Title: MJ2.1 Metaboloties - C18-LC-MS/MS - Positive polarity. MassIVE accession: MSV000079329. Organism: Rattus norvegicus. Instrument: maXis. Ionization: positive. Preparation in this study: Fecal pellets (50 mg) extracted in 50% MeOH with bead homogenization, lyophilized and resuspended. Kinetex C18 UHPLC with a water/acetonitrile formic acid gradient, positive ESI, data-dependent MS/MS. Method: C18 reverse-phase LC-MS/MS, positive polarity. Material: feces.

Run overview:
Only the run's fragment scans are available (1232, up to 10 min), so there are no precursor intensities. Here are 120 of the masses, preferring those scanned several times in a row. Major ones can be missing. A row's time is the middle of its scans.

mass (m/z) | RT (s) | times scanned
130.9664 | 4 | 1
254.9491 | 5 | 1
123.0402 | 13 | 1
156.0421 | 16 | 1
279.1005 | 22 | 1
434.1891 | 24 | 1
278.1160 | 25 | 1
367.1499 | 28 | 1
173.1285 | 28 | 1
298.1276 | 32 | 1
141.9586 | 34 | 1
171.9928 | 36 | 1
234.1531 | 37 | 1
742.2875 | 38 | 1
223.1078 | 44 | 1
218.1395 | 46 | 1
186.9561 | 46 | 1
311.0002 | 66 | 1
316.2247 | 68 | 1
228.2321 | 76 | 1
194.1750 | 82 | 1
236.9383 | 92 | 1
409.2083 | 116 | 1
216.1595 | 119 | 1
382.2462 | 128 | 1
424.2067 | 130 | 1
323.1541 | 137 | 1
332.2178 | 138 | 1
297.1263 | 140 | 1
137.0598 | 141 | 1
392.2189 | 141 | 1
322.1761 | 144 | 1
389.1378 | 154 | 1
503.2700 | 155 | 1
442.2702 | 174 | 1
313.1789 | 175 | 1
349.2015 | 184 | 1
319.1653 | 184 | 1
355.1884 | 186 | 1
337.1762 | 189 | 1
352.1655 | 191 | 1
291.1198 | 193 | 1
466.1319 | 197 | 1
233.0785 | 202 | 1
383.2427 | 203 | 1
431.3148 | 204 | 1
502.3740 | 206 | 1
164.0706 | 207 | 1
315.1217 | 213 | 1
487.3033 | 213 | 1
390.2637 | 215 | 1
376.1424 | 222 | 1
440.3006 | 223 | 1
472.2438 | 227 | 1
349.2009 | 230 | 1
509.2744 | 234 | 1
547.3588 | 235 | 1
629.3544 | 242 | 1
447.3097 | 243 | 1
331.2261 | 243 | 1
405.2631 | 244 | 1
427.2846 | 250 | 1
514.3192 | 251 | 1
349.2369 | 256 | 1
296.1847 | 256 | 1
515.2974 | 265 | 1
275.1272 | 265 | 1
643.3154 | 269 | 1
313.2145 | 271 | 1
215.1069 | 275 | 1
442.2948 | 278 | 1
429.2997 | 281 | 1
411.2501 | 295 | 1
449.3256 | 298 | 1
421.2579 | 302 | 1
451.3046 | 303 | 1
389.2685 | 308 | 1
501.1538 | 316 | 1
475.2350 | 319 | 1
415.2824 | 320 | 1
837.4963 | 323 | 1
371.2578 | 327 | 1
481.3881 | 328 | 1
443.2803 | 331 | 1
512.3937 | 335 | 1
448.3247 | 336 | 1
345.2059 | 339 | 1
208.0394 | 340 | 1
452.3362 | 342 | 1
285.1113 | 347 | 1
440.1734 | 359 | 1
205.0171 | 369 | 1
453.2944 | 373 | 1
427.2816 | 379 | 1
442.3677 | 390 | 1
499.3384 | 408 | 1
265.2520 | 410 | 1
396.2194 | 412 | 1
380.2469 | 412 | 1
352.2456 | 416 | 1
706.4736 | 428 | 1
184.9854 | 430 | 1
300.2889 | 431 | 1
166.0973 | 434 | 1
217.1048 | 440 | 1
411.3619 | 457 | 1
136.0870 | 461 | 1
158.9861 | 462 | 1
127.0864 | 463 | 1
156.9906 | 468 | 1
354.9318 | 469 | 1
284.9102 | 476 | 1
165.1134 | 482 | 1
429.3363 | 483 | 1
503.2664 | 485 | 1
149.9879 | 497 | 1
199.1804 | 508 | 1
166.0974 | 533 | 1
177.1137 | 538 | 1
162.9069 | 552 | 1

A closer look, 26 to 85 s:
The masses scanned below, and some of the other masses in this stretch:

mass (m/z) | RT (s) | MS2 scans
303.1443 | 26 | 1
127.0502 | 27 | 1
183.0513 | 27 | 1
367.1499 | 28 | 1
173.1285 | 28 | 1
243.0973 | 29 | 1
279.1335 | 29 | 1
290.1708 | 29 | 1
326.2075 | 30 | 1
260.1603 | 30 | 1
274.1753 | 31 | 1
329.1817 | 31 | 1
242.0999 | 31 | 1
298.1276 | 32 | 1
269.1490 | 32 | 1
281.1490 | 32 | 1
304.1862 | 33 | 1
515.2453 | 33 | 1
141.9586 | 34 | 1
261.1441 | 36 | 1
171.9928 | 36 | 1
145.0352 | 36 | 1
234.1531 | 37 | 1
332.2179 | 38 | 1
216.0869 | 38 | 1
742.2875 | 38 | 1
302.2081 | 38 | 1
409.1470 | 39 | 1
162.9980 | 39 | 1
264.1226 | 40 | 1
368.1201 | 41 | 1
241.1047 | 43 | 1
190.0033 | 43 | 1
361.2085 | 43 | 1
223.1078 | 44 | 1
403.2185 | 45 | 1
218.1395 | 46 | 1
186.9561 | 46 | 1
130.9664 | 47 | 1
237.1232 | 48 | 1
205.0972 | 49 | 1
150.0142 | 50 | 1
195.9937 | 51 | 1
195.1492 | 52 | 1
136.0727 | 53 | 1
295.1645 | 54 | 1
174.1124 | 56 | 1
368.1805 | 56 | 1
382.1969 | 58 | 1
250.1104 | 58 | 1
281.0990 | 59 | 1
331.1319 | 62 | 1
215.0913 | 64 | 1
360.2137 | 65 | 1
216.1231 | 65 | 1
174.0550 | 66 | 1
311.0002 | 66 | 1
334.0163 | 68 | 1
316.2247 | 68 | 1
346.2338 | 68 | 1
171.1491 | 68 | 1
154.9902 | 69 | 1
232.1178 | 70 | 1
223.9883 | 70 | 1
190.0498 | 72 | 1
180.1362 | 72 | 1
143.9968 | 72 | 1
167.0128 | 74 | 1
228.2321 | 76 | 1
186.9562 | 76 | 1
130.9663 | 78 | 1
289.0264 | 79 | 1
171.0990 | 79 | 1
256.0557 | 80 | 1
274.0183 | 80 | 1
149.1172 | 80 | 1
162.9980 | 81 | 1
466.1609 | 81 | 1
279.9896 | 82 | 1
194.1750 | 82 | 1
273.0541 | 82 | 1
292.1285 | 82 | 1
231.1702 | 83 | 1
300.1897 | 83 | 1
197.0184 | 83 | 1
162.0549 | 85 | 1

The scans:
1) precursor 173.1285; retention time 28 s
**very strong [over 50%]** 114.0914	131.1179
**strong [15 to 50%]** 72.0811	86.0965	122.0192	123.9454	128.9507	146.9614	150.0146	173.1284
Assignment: Composition C8H17N2O2+; not identified further. Estimated probability 1.00. Likely class: Carboxylic acids and derivatives. May be an in-source fragment.
Annotated peaks:
  72.0811 C4H10N+
  86.0965 C5H12N+ (loss of C3H5NO2)
  114.0914 C6H12NO+ (loss of C2H5NO)
  131.1179 C6H15N2O+ (loss of C2H2O)
  173.1284 C8H17N2O2+ precursor

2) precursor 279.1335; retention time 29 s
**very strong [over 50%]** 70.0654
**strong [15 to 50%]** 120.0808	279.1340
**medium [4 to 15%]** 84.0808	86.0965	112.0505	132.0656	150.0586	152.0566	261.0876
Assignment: Tentatively prolyltyrosine, O=C(O)C(Cc1ccc(O)cc1)NC(=O)C1CCCN1 or a related isomer (C14H18N2O4, [M+H]+). Estimated probability 0.65. Likely class: Carboxylic acids and derivatives.
Annotated peaks:
  70.0654 C4H8N+
  84.0808 C5H10N+
  86.0965 C5H12N+
  120.0808 C8H10N+
  132.0656 C5H10NO3+
  279.1340 C14H19N2O4+ precursor

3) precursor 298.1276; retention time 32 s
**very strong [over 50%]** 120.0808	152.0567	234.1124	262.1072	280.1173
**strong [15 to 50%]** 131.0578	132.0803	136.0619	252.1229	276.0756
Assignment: Ion C14H20NO6+, likely [M+H]+ of C14H19NO6; structure open. Estimated probability 0.97. Likely class: Carboxylic acids and derivatives.
Possible structures for C14H19NO6 [M+H]+ (probability):
  O=C(O)C(Cc1ccccc1)NCC(=O)C(O)C(O)CO: 0.09
  O=C(O)C(Cc1ccccc1)NCC1(O)OCC(O)C1O: 0.06
  not listed: 0.85
Annotated peaks:
  120.0808 C8H10N+
  132.0803 C9H10N+
  234.1124 C13H16NO3+ (loss of CH2O2 + H2O)
  252.1229 C13H18NO4+ (loss of CH2O2)
  262.1072 C14H16NO4+ (loss of 2 H2O)
  280.1173 C14H18NO5+ (loss of H2O)

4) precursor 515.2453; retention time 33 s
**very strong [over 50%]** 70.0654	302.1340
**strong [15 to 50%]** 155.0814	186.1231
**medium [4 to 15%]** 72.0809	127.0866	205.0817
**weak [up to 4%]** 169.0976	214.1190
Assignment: Ion C21H35N6O9+, likely [M+H]+ of C21H34N6O9; structure open. Estimated probability 0.99. Likely class: Carboxylic acids and derivatives.
Possible structures for C21H34N6O9 [M+H]+ (probability):
  CC(C)C(NC(=O)C(N)CC(N)=O)C(=O)N1CCCC1C(=O)NCC(=O)NC(CCC(=O)O)C(=O)O (in silico): 0.21
  not listed: 0.79
Annotated peaks:
  70.0654 C4H8N+
  72.0809 C4H10N+
  127.0866 C6H11N2O+
  155.0814 C7H11N2O2+
  186.1231 C8H16N3O2+
  205.0817 C7H13N2O5+
  302.1340 C12H20N3O6+

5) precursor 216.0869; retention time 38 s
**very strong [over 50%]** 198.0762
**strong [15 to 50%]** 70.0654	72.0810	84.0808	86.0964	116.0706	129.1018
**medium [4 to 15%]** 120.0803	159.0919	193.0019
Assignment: [M+H]+ of C9H13NO5, probably Succinyl-L-proline, O=C(O)CCC(=O)N1CCCC1C(=O)O. Estimated probability 0.72. Likely class: Carboxylic acids and derivatives.
Possible structures for C9H13NO5 [M+H]+ (probability):
  Succinyl-L-proline, O=C(O)CCC(=O)N1CCCC1C(=O)O: 0.72
  not listed: 0.28
Annotated peaks:
  70.0654 C4H8N+ pyrrolinium (proline/pyrrolidine immonium)
  72.0810 C4H10N+
  84.0808 C5H10N+
  86.0964 C5H12N+
  116.0706 C5H10NO2+ (piece *N1CCCC1C(=O)O)
  120.0803 C8H10N+ (loss of CH4O5)
  198.0762 C9H12NO4+ (loss of H2O)

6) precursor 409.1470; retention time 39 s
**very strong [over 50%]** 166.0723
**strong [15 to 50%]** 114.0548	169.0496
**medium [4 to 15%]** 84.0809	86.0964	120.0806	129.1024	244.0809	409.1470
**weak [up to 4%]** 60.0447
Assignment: Composition C16H21N6O7+; not identified further. This ion alone may not settle the call. Estimated probability 0.92.
Annotated peaks:
  84.0809 C5H10N+
  86.0964 C5H12N+
  114.0548 C5H8NO2+
  120.0806 C8H10N+
  129.1024 C6H13N2O+
  166.0723 C6H8N5O+
  169.0496 C8H9O4+
  244.0809 C10H14NO6+
  409.1470 C16H21N6O7+ precursor

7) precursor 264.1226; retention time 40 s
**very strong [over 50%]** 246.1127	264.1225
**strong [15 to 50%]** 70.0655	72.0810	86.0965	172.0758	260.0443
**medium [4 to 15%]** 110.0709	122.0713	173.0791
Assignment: Tentative composition C14H18NO4+. Estimated probability 0.75.
Annotated peaks:
  70.0655 C4H8N+
  72.0810 C4H10N+
  86.0965 C5H12N+
  172.0758 C11H10NO+ (loss of C3H8O3)
  246.1127 C14H16NO3+ (loss of H2O)
  264.1225 C14H18NO4+ precursor

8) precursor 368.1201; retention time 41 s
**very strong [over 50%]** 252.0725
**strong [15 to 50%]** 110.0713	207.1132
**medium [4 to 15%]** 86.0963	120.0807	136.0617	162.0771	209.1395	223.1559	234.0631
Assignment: Ion C14H18N5O7+, likely [M+H]+ of C14H17N5O7; structure open. Estimated probability 0.95. Likely class: Purine nucleosides.
Possible structures for C14H17N5O7 [M+H]+ (probability):
  O=C(O)CC(Nc1ncnc2c1ncn2C1CC(O)C(CO)O1)C(=O)O (in silico): 0.21
  not listed: 0.79
Annotated peaks:
  86.0963 C5H12N+
  110.0713 C5H8N3+
  120.0807 C8H10N+
  136.0617 C5H6N5+
  162.0771 C7H8N5+
  207.1132 C11H15N2O2+
  252.0725 C9H10N5O4+

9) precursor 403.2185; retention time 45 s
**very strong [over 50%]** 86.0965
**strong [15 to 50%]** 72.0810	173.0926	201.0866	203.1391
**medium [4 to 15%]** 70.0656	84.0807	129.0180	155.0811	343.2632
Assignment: Ion C17H31N4O7+, likely [M+H]+ of C17H30N4O7; structure open. Estimated probability 0.97.
Annotated peaks:
  70.0656 C4H8N+
  72.0810 C4H10N+
  84.0807 C5H10N+
  86.0965 C5H12N+
  129.0180 C5H5O4+
  155.0811 C7H11N2O2+
  173.0926 C7H13N2O3+
  201.0866 C8H13N2O4+
  203.1391 C9H19N2O3+

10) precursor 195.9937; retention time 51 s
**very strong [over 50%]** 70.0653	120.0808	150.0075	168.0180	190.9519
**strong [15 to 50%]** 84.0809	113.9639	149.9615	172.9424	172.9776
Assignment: No formula scored well. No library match.

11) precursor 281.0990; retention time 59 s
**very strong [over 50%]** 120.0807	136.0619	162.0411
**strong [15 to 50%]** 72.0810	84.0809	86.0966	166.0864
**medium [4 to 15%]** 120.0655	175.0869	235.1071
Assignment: Ion C10H13N6O4+, likely [M+H]+ of C10H12N6O4; structure open. Estimated probability 0.97.
Possible structures for C10H12N6O4 [M+H]+ (probability):
  3-hydroxy-2-(7H-purin-6-ylcarbamoylamino)butanoic acid, CC(O)C(NC(=O)Nc1ncnc2nc[nH]c12)C(=O)O: 0.47
  not listed: 0.53
Annotated peaks:
  72.0810 C4H10N+
  84.0809 C5H10N+
  120.0655 C4H10NO3+
  136.0619 C5H6N5+
  162.0411 C6H4N5O+

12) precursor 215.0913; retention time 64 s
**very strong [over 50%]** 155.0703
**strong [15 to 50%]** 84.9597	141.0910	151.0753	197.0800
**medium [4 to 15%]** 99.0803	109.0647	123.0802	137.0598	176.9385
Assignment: Ion C10H15O5+, likely [M+H]+ of C10H14O5; structure open. Estimated probability 0.82.
Annotated peaks:
  99.0803 C6H11O+
  109.0647 C7H9O+
  123.0802 C8H11O+ (loss of C2H4O4)
  137.0598 C8H9O2+ (loss of C2H6O3)
  141.0910 C8H13O2+ (loss of C2H2O3)
  151.0753 C9H11O2+ (loss of CH2O2 + H2O)
  155.0703 C8H11O3+ (loss of C2H4O2)
  197.0800 C10H13O4+ (loss of H2O)

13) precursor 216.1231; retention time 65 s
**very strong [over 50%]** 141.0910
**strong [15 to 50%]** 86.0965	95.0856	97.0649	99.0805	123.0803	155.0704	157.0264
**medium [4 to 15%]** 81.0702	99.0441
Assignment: Ion C10H18NO4+, likely [M+H]+ of C10H17NO4; structure open. Estimated probability 0.93. Likely class: Carboxylic acids and derivatives.
Possible structures for C10H17NO4 [M+H]+ (probability):
  2-[3-(oxan-2-yl)propanoylamino]acetic acid, O=C(O)CNC(=O)CCC1CCCCO1: 0.08
  not listed: 0.92
Annotated peaks:
  81.0702 C6H9+
  86.0965 C5H12N+
  95.0856 C7H11+
  97.0649 C6H9O+
  99.0441 C5H7O2+
  99.0805 C6H11O+
  123.0803 C8H11O+ (loss of C2H7NO3)
  141.0910 C8H13O2+ (loss of C2H5NO2)
  155.0704 C8H11O3+ (loss of C2H7NO)

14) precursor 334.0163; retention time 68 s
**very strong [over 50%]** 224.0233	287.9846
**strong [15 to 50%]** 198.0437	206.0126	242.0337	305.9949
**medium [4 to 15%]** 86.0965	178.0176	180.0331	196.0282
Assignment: Low-mass fragments fit 86.0965 C5H12N+. No formula scored well. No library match.

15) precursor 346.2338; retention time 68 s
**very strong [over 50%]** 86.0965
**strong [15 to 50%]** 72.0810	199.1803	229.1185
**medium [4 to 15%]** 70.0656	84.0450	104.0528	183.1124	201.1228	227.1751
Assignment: Tentatively Leu-Thr-Ile, CCC(C)C(NC(=O)C(NC(=O)C(N)CC(C)C)C(C)O)C(=O)O or a related isomer (C16H31N3O5, [M+H]+). Estimated probability 0.51. Likely class: Polypeptides.
Annotated peaks:
  70.0656 C4H8N+
  72.0810 C4H10N+
  84.0450 C4H6NO+
  86.0965 C5H12N+
  183.1124 C9H15N2O2+
  199.1803 C11H23N2O+
  201.1228 C9H17N2O3+
  227.1751 C12H23N2O2+
  229.1185 C10H17N2O4+

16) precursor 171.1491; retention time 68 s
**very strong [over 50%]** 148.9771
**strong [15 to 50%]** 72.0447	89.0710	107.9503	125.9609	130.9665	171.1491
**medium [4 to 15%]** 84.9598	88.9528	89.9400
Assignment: Tentative composition C9H19N2O+. Some main peaks are unassigned, so the spectrum may be mixed.

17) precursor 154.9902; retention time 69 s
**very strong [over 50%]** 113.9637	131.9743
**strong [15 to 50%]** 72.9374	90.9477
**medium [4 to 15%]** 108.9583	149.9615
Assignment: Reads as inorganic or metal-containing ion. Estimated probability 0.80.

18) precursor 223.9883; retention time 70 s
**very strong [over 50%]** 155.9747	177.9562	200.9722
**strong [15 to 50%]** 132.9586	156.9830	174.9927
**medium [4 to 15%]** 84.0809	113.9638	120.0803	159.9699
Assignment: Reads as inorganic or metal-containing ion. Estimated probability 0.80.

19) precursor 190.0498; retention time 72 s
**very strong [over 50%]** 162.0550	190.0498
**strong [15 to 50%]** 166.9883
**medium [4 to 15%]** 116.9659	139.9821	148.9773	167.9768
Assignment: Tentatively Kynurenic acid, O=C(O)c1cc(=O)c2ccccc2[nH]1 (C10H7NO3, [M+H]+). Estimated probability 0.54. Likely class: Quinolines and derivatives.
Possible structures for C10H7NO3 [M+H]+ (probability):
  Kynurenic acid, O=C(O)c1cc(=O)c2ccccc2[nH]1: 0.54
  not listed: 0.46
Annotated peaks:
  162.0550 C9H8NO2+ (loss of CO)
  190.0498 C10H8NO3+ precursor

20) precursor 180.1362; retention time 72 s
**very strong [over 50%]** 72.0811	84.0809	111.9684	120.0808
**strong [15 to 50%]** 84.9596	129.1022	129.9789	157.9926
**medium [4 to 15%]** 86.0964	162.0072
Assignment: Low-mass fragments fit 120.0808 C8H10N+, 86.0964 C5H12N+, 84.0809 C5H10N+, 72.0811 C4H10N+. No formula scored well. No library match.

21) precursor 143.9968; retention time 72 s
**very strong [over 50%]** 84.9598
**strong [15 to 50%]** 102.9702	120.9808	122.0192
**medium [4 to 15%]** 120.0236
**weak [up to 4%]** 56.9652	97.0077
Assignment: Reads as inorganic or metal-containing ion. Estimated probability 0.80.

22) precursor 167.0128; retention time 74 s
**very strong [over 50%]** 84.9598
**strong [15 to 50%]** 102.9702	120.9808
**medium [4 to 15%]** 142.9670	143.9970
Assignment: Reads as inorganic or metal-containing ion. Estimated probability 0.80.

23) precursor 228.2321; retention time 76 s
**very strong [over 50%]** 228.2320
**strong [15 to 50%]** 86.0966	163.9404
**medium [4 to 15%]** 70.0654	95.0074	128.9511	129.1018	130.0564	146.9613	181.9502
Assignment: Tentative composition C14H30NO+. A better scan would help confirm this.

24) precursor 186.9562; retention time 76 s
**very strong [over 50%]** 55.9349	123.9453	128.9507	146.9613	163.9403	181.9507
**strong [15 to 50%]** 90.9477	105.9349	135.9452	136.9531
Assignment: Reads as inorganic or metal-containing ion. Estimated probability 0.80.

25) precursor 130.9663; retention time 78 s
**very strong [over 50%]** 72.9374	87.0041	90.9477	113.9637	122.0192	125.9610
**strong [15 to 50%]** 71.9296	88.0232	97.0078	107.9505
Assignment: Probably not a sample metabolite as such: iron adduct ion, FeC2H5NO2+. Estimated probability 0.97.

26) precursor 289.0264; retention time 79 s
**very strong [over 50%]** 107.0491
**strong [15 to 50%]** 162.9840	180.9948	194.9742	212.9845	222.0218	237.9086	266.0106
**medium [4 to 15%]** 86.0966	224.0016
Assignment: Reads as inorganic or metal-containing ion. A better scan would help confirm this. Estimated probability 0.78.

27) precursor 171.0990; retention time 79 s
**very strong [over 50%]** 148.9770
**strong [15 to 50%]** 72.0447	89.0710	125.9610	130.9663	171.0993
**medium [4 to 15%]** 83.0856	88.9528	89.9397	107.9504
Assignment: Composition C7H16NaO3+; not identified further. This ion alone may not settle the call. Some main peaks are unassigned, so the spectrum may be mixed.

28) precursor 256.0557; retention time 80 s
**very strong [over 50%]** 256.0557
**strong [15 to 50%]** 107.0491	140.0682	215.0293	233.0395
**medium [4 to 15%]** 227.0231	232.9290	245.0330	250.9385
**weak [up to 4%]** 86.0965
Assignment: No formula scored well. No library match.

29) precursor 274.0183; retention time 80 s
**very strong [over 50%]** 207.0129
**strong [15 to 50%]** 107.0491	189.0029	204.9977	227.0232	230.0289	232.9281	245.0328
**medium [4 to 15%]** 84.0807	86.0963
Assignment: Losses from the precursor: CO2 to 230.0289. No formula scored well. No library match.

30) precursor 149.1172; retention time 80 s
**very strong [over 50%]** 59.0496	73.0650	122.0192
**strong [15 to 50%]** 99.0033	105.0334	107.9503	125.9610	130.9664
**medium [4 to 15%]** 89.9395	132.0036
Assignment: Ion C7H17O3+, likely [M+H]+ of C7H16O3; structure open.

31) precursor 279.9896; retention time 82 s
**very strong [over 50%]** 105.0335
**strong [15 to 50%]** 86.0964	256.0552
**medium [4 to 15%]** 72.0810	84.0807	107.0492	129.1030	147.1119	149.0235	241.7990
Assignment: Low-mass fragments fit 72.0810 C4H10N+. No formula scored well. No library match.

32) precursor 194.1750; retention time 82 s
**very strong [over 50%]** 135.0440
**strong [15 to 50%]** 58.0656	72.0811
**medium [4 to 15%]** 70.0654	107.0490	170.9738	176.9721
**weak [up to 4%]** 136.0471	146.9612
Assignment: No formula scored well. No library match.

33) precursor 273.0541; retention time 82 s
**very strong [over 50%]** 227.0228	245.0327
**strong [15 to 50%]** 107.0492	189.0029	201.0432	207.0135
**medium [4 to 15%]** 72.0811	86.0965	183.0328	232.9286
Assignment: Low-mass fragments fit 107.0492 C7H7O+, 72.0811 C4H10N+. No formula scored well. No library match.

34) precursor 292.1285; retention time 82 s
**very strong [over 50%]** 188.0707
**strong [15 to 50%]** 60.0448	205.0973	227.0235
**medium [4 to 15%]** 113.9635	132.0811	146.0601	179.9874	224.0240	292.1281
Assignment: Tentatively NC(CO)C(=O)NC(Cc1c[nH]c2ccccc12)C(=O)O or a related isomer (C14H17N3O4, [M+H]+). Estimated probability 0.68. Likely class: Carboxylic acids and derivatives.
Annotated peaks:
  60.0448 C2H6NO+
  132.0811 C9H10N+
  146.0601 C9H8NO+
  188.0707 C11H10NO2+
  205.0973 C11H13N2O2+ (loss of C3H5NO2)
  292.1281 C14H18N3O4+ precursor

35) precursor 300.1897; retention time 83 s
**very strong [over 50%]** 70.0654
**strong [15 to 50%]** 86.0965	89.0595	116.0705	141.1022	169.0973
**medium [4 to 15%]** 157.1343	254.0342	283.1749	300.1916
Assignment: Ion C14H26N3O4+, likely [M+H]+ of C14H25N3O4; structure open. Estimated probability 0.97. Likely class: Carboxylic acids and derivatives.
Possible structures for C14H25N3O4 [M+H]+ (probability):
  Ala-Ile-Pro, CCC(C)C(NC(=O)C(C)N)C(=O)N1CCCC1C(=O)O: 0.21
  Ala-Leu-Pro, CC(C)CC(NC(=O)C(C)N)C(=O)N1CCCC1C(=O)O: 0.07
  not listed: 0.72
Annotated peaks:
  70.0654 C4H8N+
  86.0965 C5H12N+
  116.0705 C5H10NO2+
  141.1022 C7H13N2O+
  157.1343 C8H17N2O+
  169.0973 C8H13N2O2+
  300.1916 C14H26N3O4+ precursor

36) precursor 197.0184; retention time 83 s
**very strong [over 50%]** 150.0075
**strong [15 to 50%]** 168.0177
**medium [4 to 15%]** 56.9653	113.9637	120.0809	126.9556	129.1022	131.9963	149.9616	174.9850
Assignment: No formula scored well. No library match.

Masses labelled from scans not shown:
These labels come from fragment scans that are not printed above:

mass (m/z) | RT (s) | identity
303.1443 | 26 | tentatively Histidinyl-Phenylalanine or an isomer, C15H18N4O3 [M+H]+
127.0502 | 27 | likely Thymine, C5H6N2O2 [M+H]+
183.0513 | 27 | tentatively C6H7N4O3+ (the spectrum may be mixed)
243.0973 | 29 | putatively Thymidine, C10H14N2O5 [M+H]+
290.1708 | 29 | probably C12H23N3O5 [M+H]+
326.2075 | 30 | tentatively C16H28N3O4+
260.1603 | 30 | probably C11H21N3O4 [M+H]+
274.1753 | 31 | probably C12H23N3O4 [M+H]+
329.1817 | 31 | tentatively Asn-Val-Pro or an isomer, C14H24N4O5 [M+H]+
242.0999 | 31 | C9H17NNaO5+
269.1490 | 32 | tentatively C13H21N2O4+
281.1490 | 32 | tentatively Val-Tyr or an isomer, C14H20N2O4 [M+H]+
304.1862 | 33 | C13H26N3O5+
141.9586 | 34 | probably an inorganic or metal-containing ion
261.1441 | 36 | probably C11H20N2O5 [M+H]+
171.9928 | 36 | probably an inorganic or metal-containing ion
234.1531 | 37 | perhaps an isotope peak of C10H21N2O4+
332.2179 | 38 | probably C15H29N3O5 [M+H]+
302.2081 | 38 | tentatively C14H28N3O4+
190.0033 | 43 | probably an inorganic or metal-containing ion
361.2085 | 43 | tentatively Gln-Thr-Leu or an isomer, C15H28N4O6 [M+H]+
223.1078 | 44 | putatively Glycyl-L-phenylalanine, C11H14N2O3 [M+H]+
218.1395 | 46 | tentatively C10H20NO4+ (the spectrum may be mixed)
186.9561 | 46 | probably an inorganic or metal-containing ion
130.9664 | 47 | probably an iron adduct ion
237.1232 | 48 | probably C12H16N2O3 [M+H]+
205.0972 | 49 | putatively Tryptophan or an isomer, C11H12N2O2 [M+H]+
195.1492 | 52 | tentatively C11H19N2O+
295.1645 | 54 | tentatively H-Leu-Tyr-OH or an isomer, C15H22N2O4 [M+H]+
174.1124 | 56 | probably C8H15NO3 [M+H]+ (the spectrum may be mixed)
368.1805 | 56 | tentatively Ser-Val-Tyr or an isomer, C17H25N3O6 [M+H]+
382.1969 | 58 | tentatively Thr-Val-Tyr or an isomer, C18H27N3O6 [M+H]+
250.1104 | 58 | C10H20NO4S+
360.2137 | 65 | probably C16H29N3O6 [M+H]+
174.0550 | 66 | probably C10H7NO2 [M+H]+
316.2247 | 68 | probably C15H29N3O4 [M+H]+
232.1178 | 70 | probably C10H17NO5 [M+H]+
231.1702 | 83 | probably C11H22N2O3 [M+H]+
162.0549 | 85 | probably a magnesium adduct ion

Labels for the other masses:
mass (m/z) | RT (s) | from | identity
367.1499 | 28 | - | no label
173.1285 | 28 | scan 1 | C8H17N2O2+
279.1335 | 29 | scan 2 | tentatively prolyltyrosine or an isomer, C14H18N2O4 [M+H]+
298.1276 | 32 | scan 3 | probably C14H19NO6 [M+H]+
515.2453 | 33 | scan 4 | probably C21H34N6O9 [M+H]+
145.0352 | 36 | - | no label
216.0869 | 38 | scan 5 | likely Succinyl-L-proline, C9H13NO5 [M+H]+
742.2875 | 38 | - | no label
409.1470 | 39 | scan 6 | probably C16H21N6O7+
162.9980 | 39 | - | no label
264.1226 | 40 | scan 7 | tentatively C14H18NO4+
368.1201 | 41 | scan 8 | probably C14H17N5O7 [M+H]+
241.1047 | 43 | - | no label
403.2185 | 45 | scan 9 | probably C17H30N4O7 [M+H]+
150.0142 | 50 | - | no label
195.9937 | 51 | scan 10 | no label
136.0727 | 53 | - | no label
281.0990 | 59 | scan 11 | probably C10H12N6O4 [M+H]+
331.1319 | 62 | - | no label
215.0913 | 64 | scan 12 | probably C10H14O5 [M+H]+
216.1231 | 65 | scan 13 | probably C10H17NO4 [M+H]+
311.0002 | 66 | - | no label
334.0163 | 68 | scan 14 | no label
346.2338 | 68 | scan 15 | tentatively Leu-Thr-Ile or an isomer, C16H31N3O5 [M+H]+
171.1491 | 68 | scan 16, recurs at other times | tentatively C9H19N2O+ (the spectrum may be mixed) (perhaps background, or a peak's tail)
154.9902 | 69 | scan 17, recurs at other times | probably an inorganic or metal-containing ion (perhaps background, or a peak's tail)
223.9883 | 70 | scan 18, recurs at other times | probably an inorganic or metal-containing ion (perhaps background, or a peak's tail)
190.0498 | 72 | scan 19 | tentatively Kynurenic acid, C10H7NO3 [M+H]+
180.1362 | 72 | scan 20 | no label
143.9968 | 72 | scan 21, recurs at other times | probably an inorganic or metal-containing ion (perhaps background, or a peak's tail)
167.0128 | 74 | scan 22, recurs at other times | probably an inorganic or metal-containing ion (perhaps background, or a peak's tail)
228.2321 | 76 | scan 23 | tentatively C14H30NO+
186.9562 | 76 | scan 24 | probably an inorganic or metal-containing ion
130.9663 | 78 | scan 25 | probably an iron adduct ion
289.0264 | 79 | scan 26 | probably an inorganic or metal-containing ion
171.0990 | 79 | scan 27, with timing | probably [M+Na]+ of the molecule that gives 149.1172 (C7H16O3)
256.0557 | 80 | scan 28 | no label
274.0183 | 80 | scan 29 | no label
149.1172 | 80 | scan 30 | probably C7H16O3 [M+H]+
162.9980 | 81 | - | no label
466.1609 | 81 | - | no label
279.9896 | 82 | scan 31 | no label
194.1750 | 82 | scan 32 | no label
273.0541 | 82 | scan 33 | no label
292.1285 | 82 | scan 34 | tentatively NC(CO)C(=O)NC(Cc1c[nH]c2ccccc12)C(=O)O or an isomer, C14H17N3O4 [M+H]+
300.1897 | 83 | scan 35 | probably C14H25N3O4 [M+H]+
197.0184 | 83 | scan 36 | no label

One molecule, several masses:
- At 80 s, 2 masses probably come from one molecule, C7H16O3: 149.1172 [M+H]+ and 171.0990 [M+Na]+.